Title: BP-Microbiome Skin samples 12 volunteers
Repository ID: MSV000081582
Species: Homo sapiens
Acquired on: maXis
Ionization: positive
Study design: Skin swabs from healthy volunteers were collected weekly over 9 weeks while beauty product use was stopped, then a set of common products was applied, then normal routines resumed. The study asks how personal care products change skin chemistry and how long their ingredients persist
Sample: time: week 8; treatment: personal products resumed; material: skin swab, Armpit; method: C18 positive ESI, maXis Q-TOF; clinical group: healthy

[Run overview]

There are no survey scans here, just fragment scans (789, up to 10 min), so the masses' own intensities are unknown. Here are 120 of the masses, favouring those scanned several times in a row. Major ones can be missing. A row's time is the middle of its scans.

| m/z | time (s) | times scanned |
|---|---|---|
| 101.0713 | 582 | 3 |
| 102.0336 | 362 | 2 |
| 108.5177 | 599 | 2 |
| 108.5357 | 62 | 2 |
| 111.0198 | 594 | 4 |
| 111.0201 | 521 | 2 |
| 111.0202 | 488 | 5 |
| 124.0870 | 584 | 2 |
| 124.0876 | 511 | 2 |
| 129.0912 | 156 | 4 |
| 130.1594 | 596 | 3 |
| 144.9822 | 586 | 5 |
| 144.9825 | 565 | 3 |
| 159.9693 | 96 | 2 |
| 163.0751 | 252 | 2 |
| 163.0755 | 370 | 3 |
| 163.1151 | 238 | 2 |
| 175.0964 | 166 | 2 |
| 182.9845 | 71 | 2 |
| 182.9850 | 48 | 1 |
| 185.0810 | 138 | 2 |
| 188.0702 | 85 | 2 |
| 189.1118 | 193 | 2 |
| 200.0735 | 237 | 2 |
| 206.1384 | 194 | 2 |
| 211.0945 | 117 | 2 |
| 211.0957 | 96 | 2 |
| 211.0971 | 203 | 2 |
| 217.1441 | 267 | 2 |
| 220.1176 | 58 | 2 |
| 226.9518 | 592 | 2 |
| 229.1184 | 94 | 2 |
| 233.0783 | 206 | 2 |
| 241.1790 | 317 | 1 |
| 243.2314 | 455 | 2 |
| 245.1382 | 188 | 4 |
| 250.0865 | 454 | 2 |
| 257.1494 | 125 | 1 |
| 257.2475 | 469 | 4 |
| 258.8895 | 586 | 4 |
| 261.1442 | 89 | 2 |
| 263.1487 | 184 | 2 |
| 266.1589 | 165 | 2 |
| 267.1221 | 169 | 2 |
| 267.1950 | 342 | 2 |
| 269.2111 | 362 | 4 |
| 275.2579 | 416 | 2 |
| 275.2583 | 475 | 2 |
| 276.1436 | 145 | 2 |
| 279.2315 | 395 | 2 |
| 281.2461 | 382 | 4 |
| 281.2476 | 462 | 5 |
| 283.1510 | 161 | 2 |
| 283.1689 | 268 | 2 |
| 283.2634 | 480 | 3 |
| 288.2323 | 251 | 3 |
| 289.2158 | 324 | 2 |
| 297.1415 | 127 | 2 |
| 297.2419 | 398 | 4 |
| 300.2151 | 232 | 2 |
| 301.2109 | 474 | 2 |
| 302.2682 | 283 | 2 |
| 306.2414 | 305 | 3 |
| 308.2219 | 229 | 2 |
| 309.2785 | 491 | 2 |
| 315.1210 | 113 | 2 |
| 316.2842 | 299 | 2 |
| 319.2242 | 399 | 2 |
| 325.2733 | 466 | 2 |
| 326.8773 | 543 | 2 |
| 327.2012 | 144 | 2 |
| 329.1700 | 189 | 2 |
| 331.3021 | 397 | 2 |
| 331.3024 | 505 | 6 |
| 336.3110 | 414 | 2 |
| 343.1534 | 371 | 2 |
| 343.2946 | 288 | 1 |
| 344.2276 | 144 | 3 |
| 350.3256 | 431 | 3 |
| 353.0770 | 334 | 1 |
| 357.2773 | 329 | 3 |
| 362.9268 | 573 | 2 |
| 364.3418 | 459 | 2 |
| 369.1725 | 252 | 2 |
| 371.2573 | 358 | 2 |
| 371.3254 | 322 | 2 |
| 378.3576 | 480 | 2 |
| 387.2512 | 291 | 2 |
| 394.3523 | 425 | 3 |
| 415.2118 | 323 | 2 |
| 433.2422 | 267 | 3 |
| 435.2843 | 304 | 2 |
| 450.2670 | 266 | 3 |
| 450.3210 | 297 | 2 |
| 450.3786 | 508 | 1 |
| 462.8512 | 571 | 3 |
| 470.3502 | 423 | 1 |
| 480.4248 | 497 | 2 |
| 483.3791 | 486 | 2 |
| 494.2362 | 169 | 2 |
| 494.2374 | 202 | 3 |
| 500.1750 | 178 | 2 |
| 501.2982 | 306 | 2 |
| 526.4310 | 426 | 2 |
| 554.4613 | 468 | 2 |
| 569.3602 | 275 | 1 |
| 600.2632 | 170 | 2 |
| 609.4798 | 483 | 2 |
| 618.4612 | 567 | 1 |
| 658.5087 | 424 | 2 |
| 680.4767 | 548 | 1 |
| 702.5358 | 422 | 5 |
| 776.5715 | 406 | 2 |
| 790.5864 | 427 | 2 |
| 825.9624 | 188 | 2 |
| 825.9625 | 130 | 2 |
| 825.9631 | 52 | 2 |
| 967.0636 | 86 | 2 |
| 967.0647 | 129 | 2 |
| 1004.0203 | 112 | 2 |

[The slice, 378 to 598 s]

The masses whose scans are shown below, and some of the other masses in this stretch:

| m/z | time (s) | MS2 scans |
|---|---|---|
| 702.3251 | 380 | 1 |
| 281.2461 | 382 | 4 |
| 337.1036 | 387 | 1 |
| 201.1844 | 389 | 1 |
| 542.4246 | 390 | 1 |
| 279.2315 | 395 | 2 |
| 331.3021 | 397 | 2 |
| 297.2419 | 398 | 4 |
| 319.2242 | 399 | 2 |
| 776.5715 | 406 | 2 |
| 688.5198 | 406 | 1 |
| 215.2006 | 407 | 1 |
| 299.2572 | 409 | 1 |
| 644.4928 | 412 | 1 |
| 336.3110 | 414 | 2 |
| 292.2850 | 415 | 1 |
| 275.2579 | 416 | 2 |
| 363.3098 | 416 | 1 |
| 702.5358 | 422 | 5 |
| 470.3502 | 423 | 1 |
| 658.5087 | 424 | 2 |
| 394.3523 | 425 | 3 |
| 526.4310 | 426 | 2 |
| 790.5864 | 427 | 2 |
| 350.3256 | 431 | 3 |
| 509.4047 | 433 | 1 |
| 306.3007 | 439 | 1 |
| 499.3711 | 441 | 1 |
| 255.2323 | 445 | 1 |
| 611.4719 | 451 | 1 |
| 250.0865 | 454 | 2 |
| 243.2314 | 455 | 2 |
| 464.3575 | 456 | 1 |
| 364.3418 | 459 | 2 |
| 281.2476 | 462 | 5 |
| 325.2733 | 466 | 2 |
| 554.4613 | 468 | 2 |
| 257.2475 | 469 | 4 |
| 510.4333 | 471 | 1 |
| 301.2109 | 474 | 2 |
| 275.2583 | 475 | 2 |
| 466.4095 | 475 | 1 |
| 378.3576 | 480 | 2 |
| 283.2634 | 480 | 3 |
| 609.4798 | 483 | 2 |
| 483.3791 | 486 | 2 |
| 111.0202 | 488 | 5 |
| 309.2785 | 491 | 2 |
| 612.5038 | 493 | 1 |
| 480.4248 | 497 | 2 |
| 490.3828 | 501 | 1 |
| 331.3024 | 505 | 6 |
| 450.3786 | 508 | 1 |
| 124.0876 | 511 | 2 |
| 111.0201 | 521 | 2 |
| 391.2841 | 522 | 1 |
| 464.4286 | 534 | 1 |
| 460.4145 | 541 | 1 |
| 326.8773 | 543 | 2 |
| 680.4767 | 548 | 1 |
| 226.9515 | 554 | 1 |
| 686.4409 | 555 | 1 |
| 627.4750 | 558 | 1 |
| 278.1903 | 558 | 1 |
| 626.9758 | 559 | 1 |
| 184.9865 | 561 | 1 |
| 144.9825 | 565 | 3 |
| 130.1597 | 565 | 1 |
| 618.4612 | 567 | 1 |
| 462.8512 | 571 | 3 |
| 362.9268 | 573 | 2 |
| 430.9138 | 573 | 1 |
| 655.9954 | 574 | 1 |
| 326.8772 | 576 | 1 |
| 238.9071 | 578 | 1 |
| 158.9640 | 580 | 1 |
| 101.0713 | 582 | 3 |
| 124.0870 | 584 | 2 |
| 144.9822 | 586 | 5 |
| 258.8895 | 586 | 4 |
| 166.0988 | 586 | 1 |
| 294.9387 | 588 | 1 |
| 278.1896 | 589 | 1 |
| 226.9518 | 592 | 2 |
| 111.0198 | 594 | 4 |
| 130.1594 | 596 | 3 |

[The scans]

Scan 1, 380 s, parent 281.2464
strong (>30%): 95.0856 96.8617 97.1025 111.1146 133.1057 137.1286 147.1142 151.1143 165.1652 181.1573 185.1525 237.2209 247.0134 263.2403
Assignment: Tentative composition C18H33O2+. Some main peaks are unassigned, so the spectrum may be mixed.

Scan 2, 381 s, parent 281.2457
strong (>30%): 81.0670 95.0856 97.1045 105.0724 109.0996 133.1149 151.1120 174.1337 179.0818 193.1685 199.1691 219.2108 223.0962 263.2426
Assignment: Composition C18H33O2+; not identified further. This scan alone may not settle the call. Some main peaks are unassigned, so the spectrum may be mixed.

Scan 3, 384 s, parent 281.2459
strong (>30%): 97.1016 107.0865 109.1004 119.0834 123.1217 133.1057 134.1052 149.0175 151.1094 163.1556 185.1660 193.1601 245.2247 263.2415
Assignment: Neutral losses: 2 H2O to 245.2247. Tentative composition C18H33O2+.

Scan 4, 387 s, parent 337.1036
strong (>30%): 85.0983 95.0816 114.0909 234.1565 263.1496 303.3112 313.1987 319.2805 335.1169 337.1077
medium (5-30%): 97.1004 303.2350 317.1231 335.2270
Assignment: Small ions: 97.1004 C7H13+. No confident formula. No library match.

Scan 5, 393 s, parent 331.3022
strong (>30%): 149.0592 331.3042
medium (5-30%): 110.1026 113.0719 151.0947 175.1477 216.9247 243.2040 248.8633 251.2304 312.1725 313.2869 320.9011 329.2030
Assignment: Small ions: 113.0719 C5H9N2O+. No confident formula. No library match.

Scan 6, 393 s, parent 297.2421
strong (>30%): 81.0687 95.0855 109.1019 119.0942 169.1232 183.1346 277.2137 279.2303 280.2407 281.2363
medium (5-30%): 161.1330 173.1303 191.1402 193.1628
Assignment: Neutral losses: H2O to 279.2303. Composition C18H33O3+; not identified further.

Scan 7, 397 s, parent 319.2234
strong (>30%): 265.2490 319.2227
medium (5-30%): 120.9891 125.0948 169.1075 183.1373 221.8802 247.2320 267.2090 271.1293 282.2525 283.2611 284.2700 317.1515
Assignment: Composition C18H32NaO3+; not identified further. This ion alone may not settle the call. Some main peaks are unassigned, so the spectrum may be mixed.

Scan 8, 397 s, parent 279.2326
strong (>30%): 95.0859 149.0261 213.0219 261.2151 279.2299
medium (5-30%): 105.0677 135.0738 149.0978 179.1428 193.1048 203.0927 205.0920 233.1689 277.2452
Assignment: Tentative composition C18H31O2+. This scan alone may not settle the call. Some main peaks are unassigned, so the spectrum may be mixed.

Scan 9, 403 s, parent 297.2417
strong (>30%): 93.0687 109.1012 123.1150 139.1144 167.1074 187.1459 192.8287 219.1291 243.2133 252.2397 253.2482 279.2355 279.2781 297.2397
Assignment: Tentative composition C18H33O3+. Some main peaks are unassigned, so the spectrum may be mixed.

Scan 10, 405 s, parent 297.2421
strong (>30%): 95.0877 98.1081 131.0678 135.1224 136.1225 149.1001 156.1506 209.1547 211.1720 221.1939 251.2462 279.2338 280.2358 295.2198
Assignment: Tentative composition C18H33O3+. Some main peaks are unassigned, so the spectrum may be mixed.

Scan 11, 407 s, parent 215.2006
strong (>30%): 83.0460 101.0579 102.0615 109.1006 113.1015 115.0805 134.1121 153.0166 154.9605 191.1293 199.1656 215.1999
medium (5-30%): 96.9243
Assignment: Tentative composition C13H27O2+. This scan alone may not settle the call. Some main peaks are unassigned, so the spectrum may be mixed.

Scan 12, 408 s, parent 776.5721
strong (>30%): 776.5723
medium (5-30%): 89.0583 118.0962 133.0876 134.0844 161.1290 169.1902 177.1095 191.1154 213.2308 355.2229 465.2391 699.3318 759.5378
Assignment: Tentative composition C38H82NO14+. This scan alone may not settle the call.

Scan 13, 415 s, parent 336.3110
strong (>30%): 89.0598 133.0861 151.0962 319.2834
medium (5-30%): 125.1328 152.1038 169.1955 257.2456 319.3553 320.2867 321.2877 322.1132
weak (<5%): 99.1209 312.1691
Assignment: Neutral losses: NH3 to 319.2834. [M+NH4]+ of C18H38O4; probably Triethylene Glycol Monododecyl Ether, CCCCCCCCCCCCOCCOCCOCCO or a near isomer. Confidence 0.78. Likely class: Organooxygen compounds.

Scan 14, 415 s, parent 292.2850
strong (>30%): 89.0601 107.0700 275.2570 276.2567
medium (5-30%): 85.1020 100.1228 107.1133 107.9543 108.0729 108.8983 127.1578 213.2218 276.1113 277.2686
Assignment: Neutral losses: NH3 to 275.2570. [M+NH4]+ of C16H34O3; a weak lead is 2-(2-dodecoxyethoxy)ethanol, CCCCCCCCCCCCOCCOCCO or something close to it. Confidence 0.66. Likely class: Organooxygen compounds.

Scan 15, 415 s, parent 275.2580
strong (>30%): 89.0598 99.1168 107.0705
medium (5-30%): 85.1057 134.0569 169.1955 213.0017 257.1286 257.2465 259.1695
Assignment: Comes out with scan 14, and the two masses fit one molecule, C16H34O3, as [M+NH4]+ there and [M+H]+ here. That would make the ion C16H35O3+.
Chance of each structure for C16H34O3 [M+H]+: 2-(2-dodecoxyethoxy)ethanol, CCCCCCCCCCCCOCCOCCO (14%); other (86%)

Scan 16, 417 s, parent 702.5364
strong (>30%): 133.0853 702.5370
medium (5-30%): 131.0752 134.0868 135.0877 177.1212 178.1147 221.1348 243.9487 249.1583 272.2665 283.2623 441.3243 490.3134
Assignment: Tentative composition C35H76NO12+. This scan alone may not settle the call.

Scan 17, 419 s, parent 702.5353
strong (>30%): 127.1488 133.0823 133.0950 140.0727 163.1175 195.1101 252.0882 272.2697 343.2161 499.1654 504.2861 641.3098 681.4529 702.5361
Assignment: Tentative composition C35H76NO12+. This scan alone may not settle the call.

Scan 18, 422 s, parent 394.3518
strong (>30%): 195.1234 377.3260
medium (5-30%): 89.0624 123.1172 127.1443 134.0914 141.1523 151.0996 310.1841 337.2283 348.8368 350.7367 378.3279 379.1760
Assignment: Neutral losses: NH3 to 377.3260. Likely formula C21H44O5 ([M+NH4]+, ion C21H48NO5+). This scan alone may not settle the call. Confidence 0.74.

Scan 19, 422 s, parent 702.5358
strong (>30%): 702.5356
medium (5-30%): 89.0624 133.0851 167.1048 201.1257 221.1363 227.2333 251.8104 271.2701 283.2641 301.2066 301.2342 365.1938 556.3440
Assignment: Tentative composition C35H76NO12+. This scan alone may not settle the call.

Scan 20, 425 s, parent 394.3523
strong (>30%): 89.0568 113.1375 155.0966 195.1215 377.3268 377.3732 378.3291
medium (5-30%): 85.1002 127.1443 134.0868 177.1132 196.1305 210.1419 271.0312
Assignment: Neutral losses: NH3 to 377.3268. Composition C21H48NO5+; not identified further. This scan alone may not settle the call. Some main peaks are unassigned, so the spectrum may be mixed.

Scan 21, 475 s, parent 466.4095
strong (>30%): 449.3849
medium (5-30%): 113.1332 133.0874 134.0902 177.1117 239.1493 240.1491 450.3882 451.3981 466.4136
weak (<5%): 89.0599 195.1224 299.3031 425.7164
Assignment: Composition C25H56NO6+; not identified further. Confidence 0.99. Likely class: Organooxygen compounds.

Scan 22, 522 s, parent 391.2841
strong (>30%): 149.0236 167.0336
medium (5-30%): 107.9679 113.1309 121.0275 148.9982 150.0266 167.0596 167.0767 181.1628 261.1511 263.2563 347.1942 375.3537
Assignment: Likely formula C24H38O4 ([M+H]+, ion C24H39O4+). Confidence 0.93. Likely class: Benzene and substituted derivatives.

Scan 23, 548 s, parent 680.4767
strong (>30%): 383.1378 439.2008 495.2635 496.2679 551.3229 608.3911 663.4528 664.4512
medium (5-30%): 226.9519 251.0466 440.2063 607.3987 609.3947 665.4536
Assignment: Neutral losses: NH3 to 663.4528. Tentative composition C42H67NO4P+. Confidence 0.82. Likely class: Organic phosphoric acids and derivatives. This scan alone may not settle the call.

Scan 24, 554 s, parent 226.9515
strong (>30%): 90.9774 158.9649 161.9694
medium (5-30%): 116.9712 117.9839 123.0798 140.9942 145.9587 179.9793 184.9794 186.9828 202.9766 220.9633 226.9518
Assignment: Likely salt cluster ion. This scan alone may not settle the call. Confidence 0.77.

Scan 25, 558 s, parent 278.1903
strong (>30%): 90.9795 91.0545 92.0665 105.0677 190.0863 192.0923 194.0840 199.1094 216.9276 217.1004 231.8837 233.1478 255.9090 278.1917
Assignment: Tentative composition C20H24N+. Some main peaks are unassigned, so the spectrum may be mixed.

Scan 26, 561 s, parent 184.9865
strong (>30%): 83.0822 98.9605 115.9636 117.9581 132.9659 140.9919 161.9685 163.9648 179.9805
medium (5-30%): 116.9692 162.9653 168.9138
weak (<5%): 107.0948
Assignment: Likely inorganic or metal-containing ion. This scan alone may not settle the call. Confidence 0.78.

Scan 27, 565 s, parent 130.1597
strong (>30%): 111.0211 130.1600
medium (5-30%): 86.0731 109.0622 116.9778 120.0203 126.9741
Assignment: Tentative composition C8H20N+.

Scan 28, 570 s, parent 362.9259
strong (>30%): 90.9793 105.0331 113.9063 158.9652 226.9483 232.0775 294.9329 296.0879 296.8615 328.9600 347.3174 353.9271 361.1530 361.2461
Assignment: Likely salt cluster ion. This scan alone may not settle the call. Confidence 0.78.

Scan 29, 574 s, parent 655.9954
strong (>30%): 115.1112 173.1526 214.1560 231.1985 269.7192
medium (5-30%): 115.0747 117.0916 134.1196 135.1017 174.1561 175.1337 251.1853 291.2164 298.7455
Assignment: Small ions: 135.1017 C6H15O3+. No confident formula. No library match.

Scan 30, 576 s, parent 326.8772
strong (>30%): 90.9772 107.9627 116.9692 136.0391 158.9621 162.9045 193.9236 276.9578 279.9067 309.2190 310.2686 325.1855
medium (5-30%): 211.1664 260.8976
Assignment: Likely inorganic or metal-containing ion. This scan alone may not settle the call. Confidence 0.78.

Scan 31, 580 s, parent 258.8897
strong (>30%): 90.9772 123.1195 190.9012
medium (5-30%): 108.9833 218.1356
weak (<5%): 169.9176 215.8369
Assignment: Tentative composition C7H3Cl4O2+. This scan alone may not settle the call. Some main peaks are unassigned, so the spectrum may be mixed.

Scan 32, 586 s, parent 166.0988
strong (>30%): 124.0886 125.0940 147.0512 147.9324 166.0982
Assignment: Neutral losses: C2H2O to 124.0886. Tentative composition C8H12N3O+. This scan alone may not settle the call.

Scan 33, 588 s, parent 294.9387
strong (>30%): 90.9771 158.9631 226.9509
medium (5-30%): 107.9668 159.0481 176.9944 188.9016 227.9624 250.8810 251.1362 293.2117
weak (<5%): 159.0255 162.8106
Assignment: Likely salt cluster ion. Confidence 0.80.

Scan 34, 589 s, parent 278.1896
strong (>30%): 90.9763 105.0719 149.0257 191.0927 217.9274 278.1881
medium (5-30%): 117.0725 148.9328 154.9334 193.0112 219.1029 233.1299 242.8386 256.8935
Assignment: Neutral losses: C2H7N to 233.1299. Composition C20H24N+; not identified further. This scan alone may not settle the call. Some main peaks are unassigned, so the spectrum may be mixed.

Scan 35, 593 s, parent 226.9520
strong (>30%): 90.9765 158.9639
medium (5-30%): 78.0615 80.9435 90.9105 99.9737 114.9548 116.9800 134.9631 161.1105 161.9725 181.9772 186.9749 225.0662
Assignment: Likely salt cluster ion. This scan alone may not settle the call. Confidence 0.95.

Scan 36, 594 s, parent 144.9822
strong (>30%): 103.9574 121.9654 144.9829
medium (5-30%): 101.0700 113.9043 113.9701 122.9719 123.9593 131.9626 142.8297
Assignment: Likely inorganic or metal-containing ion. Confidence 0.80.

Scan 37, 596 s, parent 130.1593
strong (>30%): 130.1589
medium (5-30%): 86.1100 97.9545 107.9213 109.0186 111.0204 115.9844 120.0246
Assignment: Tentative composition C8H20N+.

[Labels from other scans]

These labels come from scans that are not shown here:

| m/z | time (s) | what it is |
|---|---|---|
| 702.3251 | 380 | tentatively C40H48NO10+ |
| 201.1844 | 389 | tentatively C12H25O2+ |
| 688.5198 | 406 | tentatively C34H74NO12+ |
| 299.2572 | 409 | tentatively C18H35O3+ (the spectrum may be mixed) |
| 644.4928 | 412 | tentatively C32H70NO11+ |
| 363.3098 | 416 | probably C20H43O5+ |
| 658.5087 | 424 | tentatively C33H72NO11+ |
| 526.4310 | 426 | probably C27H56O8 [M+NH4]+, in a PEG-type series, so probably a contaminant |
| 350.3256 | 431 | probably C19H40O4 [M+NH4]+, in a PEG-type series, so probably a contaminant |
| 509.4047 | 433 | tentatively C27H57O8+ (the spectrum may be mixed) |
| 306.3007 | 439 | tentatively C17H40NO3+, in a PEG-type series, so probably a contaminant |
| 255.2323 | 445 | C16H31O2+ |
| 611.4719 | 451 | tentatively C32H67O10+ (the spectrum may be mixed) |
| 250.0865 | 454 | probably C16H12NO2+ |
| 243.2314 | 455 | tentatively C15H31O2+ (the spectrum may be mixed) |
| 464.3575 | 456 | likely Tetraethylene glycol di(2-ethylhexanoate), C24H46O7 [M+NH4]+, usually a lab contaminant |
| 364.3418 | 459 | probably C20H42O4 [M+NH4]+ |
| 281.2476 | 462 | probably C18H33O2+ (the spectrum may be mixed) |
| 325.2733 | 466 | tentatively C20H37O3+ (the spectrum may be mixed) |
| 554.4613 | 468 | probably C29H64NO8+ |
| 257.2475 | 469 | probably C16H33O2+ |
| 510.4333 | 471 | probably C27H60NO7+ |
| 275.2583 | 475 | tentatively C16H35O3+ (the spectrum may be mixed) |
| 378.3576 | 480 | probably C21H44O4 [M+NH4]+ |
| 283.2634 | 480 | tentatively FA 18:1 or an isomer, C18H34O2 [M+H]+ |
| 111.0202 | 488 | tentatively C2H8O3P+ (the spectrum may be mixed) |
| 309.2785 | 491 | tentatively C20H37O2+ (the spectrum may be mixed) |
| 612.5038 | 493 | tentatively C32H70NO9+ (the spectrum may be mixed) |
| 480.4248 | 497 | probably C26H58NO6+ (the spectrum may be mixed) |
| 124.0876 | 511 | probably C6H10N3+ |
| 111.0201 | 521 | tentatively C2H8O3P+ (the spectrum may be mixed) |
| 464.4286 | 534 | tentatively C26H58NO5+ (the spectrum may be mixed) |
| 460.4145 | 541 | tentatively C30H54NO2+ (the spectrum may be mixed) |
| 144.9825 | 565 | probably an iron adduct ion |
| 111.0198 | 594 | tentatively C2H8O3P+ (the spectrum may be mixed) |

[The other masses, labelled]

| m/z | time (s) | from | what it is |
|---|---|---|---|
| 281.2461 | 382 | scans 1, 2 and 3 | tentatively C18H33O2+ (the spectrum may be mixed) |
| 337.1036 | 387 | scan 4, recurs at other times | unknown (perhaps background, or a peak's tail) |
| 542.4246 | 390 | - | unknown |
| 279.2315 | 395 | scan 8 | tentatively C18H31O2+ (the spectrum may be mixed) |
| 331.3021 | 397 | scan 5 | unknown |
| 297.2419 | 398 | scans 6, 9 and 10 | probably C18H33O3+ |
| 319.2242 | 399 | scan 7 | probably C18H32NaO3+ (the spectrum may be mixed) |
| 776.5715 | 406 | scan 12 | tentatively C38H82NO14+ |
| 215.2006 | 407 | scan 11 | tentatively C13H27O2+ (the spectrum may be mixed) |
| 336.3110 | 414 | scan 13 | likely Triethylene Glycol Monododecyl Ether or an isomer, C18H38O4 [M+NH4]+, usually a lab contaminant |
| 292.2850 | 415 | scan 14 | tentatively 2-(2-dodecoxyethoxy)ethanol or an isomer, C16H34O3 [M+NH4]+, usually a lab contaminant |
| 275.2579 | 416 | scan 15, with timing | probably [M+H]+ of the molecule that gives 292.2850 (tentatively 2-(2-dodecoxyethoxy)ethanol or an isomer), usually a lab contaminant |
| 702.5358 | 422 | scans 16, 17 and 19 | tentatively C35H76NO12+ |
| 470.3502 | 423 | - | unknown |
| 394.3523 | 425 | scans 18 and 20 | probably C21H44O5 [M+NH4]+, in a PEG-type series, so probably a contaminant |
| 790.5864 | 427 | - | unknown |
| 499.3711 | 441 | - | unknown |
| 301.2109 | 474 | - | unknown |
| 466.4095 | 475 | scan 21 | C25H56NO6+ |
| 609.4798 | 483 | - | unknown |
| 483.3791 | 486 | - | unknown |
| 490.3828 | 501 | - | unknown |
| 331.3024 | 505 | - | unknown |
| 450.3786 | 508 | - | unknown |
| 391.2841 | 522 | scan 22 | probably C24H38O4 [M+H]+ |
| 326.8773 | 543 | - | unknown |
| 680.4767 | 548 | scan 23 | tentatively C42H67NO4P+ |
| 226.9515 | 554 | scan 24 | probably a salt cluster ion |
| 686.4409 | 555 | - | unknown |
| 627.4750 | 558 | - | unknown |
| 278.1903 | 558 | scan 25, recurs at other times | tentatively C20H24N+ (the spectrum may be mixed) (perhaps background, or a peak's tail) |
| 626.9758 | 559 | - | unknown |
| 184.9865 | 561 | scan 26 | probably an inorganic or metal-containing ion |
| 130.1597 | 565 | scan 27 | tentatively C8H20N+ |
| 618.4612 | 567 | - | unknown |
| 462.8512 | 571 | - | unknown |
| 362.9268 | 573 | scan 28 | probably a salt cluster ion |
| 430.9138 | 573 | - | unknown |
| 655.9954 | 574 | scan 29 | unknown |
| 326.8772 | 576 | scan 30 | probably an inorganic or metal-containing ion |
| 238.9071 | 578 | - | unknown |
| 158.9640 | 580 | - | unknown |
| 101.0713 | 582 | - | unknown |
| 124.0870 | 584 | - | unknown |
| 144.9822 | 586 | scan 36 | probably an inorganic or metal-containing ion |
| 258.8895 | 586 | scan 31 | tentatively C7H3Cl4O2+ (the spectrum may be mixed) |
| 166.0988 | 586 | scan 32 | tentatively C8H12N3O+ |
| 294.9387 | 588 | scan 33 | probably a salt cluster ion |
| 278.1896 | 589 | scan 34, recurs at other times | probably C20H24N+ (the spectrum may be mixed) (perhaps background, or a peak's tail) |
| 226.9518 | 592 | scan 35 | probably a salt cluster ion |
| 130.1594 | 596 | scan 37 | tentatively C8H20N+ |

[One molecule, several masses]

- At 415 s, 2 masses probably come from one molecule, tentatively 2-(2-dodecoxyethoxy)ethanol or an isomer (C16H34O3), usually a lab contaminant: 292.2850 [M+NH4]+ and 275.2579 [M+H]+.